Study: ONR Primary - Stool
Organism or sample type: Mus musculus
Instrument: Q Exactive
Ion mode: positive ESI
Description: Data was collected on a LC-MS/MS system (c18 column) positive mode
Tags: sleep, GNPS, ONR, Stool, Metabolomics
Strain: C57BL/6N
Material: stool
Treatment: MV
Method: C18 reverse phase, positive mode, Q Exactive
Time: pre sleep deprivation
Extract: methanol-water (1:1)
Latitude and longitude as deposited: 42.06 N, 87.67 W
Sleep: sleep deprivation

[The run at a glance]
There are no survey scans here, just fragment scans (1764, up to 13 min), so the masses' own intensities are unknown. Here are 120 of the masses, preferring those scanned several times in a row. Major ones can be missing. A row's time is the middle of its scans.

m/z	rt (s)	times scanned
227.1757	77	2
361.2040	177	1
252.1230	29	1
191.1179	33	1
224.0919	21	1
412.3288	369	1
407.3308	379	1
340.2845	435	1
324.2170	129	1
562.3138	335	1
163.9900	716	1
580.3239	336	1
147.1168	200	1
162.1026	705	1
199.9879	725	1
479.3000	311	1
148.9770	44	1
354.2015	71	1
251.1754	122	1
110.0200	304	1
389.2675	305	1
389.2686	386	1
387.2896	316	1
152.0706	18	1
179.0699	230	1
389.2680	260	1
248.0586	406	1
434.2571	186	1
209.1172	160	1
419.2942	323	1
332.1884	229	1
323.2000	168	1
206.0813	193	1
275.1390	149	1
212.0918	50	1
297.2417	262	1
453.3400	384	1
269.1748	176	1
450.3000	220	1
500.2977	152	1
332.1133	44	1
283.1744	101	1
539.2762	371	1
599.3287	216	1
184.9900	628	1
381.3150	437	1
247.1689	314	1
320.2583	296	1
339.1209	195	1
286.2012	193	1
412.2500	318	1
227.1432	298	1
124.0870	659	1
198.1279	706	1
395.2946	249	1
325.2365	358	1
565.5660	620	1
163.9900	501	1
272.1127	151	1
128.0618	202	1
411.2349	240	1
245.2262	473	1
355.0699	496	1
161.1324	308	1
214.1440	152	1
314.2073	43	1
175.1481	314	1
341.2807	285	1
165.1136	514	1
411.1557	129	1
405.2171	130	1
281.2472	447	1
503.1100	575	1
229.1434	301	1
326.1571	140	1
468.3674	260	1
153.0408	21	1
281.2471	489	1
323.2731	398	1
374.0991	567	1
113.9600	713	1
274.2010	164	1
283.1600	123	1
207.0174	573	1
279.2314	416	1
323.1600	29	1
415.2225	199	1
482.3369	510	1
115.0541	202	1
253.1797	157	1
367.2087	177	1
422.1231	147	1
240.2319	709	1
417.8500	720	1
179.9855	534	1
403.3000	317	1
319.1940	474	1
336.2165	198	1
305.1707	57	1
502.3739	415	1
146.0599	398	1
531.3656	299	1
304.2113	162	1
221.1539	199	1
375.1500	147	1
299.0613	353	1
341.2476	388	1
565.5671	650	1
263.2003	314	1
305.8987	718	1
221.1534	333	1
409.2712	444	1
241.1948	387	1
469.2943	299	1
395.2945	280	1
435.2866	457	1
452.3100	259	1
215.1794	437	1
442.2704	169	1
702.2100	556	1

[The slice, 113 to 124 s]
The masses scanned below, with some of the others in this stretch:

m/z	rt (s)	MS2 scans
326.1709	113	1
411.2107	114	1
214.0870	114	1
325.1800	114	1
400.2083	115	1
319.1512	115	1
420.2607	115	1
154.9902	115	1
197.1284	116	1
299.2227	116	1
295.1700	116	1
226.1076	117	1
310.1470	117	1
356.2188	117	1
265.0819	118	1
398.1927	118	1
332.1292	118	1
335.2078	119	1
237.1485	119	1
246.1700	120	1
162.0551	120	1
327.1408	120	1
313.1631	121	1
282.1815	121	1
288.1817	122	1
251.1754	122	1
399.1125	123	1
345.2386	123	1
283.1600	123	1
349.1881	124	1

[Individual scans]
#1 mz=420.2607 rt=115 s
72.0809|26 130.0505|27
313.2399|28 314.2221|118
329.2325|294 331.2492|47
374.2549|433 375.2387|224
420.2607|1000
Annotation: Mass differences fit CH3NO to 375.2387, CH2O2 to 374.2549. By mass alone: 130.0505 C5H8NO3+, 72.0809 C4H10N+. Candidate ion formulas, none certain: C20H38NO8+, score 0.19. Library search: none.

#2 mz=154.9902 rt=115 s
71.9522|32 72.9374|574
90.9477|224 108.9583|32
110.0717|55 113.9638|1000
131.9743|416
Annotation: Likely inorganic or metal-containing ion.

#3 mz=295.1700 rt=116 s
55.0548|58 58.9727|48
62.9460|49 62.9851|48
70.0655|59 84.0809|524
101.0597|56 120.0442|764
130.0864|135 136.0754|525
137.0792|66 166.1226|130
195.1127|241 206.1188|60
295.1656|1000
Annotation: By mass alone: 130.0864 C6H12NO2+, 101.0597 C5H9O2+, 84.0809 C5H10N+, 70.0655 C4H8N+, 55.0548 C4H7+. Commonly read as 84.0809 (lysine or pipecolate immonium), though other structures fit. No formula scored well. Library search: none.

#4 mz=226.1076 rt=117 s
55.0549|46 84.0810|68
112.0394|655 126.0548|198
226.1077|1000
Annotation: Tentative composition C11H16NO4+.
Fragment ions: 226.1077 = precursor; 126.0548 = C6H8NO2+; 112.0394 = C5H6NO2+; 84.0810 = C5H10N+; 55.0549 = C4H7+

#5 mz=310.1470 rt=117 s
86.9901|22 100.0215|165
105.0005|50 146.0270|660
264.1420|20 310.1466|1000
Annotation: Tentative composition C16H24NO3S+. This scan alone may not settle the call.
Fragment ions: 310.1466 = precursor; 146.0270 = C5H8NO2S+; 105.0005 = C3H5O2S+; 100.0215 = C4H6NS+

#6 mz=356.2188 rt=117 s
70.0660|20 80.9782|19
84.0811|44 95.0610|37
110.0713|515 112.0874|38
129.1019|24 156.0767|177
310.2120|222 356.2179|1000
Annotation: Tentative composition C17H30N3O5+. This scan alone may not settle the call.
Fragment ions: 356.2179 = precursor; 310.2120 = C16H28N3O3+ (CH2O2 lost); 156.0767 = C6H10N3O2+; 129.1019 = C6H13N2O+; 112.0874 = C5H10N3+; 110.0713 = C5H8N3+; 95.0610 = C5H7N2+; 84.0811 = C5H10N+

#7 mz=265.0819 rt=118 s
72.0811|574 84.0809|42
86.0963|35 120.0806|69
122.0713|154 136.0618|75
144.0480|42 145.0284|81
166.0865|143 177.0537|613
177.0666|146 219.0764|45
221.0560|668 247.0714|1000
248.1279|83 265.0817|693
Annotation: Tentative composition C12H13N2O5+.
Fragment ions: 265.0817 = precursor; 247.0714 = C12H11N2O4+ (H2O lost); 221.0560 = C10H9N2O4+ (C2H4O lost); 219.0764 = C11H11N2O3+ (CH2O2 lost); 177.0666 = C9H9N2O2+ (C3H4O3 lost); 177.0537 = C10H9O3+ (C2H4N2O2 lost); 166.0865 = C9H12NO2+ (C3HNO3 lost); 145.0284 = C9H5O2+; 120.0806 = C8H10N+

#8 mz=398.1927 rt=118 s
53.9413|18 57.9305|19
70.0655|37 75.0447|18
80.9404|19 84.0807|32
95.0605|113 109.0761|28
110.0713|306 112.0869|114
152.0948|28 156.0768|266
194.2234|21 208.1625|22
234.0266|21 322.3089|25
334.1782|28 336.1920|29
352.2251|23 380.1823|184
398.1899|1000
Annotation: Likely formula C18H27N3O7 ([M+H]+, ion C18H28N3O7+). This scan alone may not settle the call.
Fragment ions: 398.1899 = precursor; 380.1823 = C18H26N3O6+ (H2O lost); 336.1920 = C17H26N3O4+ (CH2O3 lost); 156.0768 = C6H10N3O2+; 112.0869 = C5H10N3+; 110.0713 = C5H8N3+; 109.0761 = C6H9N2+; 95.0605 = C5H7N2+; 84.0807 = C5H10N+; 75.0447 = C3H7O2+; 70.0655 = C4H8N+

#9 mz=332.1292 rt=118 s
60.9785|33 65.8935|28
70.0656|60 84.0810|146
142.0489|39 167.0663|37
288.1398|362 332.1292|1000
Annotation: Tentative composition C16H23NNaO3S+. Another ion of the same compound would help confirm this.
Fragment ions: 332.1292 = precursor; 288.1398 = C15H23NNaOS+ (CO2 lost); 142.0489 = C6H8NO3+; 84.0810 = C5H10N+; 70.0656 = C4H8N+

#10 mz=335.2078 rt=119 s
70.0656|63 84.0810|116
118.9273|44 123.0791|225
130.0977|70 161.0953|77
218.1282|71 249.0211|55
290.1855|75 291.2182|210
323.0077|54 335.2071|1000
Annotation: Tentative composition C17H27N4O3+. This scan alone may not settle the call.
Fragment ions: 335.2071 = precursor; 291.2182 = C16H27N4O+ (CO2 lost); 290.1855 = C16H24N3O2+ (CH3NO lost); 218.1282 = C12H16N3O+; 161.0953 = C11H13O+; 130.0977 = C5H12N3O+; 123.0791 = C6H9N3+•; 84.0810 = C5H10N+; 70.0656 = C4H8N+

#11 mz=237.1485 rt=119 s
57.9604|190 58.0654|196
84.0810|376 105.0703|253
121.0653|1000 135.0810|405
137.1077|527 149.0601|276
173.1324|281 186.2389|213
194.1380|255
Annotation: Mass differences fit CH2O2 + H2O to 173.1324. By mass alone: 173.1324 C13H17+, 135.0810 C9H11O+, 121.0653 C8H9O+, 105.0703 C8H9+, 84.0810 C5H10N+, 58.0654 C3H8N+. Commonly read as 84.0810 (lysine or pipecolate immonium), though other structures fit. No formula scored well. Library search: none.

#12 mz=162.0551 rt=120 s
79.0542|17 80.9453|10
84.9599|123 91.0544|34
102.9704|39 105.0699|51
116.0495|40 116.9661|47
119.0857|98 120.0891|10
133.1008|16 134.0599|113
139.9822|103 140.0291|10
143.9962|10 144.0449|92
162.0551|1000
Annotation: The ion is C9H8NO2+. This scan alone may not settle the call.

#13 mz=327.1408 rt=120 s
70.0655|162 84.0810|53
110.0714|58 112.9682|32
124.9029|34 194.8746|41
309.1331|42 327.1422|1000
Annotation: By mass alone: 110.0714 C5H8N3+, 84.0810 C5H10N+, 70.0655 C4H8N+. Commonly read as 110.0714 (histidine immonium), 84.0810 (lysine or pipecolate immonium), 70.0655 (proline immonium), though other structures fit. Candidate ion formulas, none certain: C12H19N6O5+, score 0.14. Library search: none.

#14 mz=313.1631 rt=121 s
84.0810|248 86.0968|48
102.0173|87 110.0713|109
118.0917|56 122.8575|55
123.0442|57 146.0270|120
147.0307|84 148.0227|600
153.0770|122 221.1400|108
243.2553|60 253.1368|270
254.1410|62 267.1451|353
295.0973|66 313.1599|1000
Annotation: By mass alone: 153.0770 C6H9N4O+, 123.0442 C7H7O2+, 110.0713 C5H8N3+, 86.0968 C5H12N+, 84.0810 C5H10N+. Commonly read as 110.0713 (histidine immonium), 84.0810 (lysine or pipecolate immonium), though other structures fit. No formula scored well. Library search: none.

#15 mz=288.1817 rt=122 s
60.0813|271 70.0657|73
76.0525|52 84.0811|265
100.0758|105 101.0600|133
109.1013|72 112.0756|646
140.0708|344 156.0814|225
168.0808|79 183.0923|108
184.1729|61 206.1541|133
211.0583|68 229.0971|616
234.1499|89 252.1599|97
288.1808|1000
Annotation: Tentative composition C14H26NO5+. This scan alone may not settle the call.
Fragment ions: 288.1808 = precursor; 252.1599 = C14H22NO3+ (2 H2O lost); 234.1499 = C14H20NO2+ (3 H2O lost); 206.1541 = C13H20NO+; 156.0814 = C11H10N+; 140.0708 = C7H10NO2+; 112.0756 = C6H10NO+; 109.1013 = C8H13+; 101.0600 = C5H9O2+; 100.0758 = C5H10NO+; 84.0811 = C5H10N+; 70.0657 = C4H8N+; 60.0813 = C3H10N+

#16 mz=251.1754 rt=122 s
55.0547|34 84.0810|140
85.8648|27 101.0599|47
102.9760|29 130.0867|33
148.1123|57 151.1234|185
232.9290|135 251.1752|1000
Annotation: Tentative composition C14H23N2O2+. This scan alone may not settle the call.
Fragment ions: 251.1752 = precursor; 151.1234 = C9H15N2+; 148.1123 = C10H14N+; 130.0867 = C6H12NO2+; 101.0599 = C5H9O2+; 84.0810 = C5H10N+; 55.0547 = C4H7+

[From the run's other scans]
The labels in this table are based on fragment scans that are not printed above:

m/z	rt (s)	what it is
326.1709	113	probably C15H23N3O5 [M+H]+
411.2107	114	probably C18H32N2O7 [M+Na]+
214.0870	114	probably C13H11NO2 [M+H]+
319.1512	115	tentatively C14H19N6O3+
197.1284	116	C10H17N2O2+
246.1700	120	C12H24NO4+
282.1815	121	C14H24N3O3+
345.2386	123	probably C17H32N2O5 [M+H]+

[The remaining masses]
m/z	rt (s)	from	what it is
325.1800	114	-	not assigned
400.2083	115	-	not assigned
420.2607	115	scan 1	not assigned
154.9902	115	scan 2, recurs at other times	probably an inorganic or metal-containing ion (perhaps background, or a peak's tail)
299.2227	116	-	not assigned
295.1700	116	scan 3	not assigned
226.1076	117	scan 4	tentatively C11H16NO4+
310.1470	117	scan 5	tentatively C16H24NO3S+
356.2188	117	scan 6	tentatively C17H30N3O5+
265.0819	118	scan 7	tentatively C12H13N2O5+
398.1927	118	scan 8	probably C18H27N3O7 [M+H]+
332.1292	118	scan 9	tentatively C16H23NNaO3S+
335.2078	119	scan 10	tentatively C17H27N4O3+
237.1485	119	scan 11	not assigned
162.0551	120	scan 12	probably C9H8NO2+
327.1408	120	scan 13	not assigned
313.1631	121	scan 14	not assigned
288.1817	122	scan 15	tentatively C14H26NO5+
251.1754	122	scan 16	tentatively C14H23N2O2+
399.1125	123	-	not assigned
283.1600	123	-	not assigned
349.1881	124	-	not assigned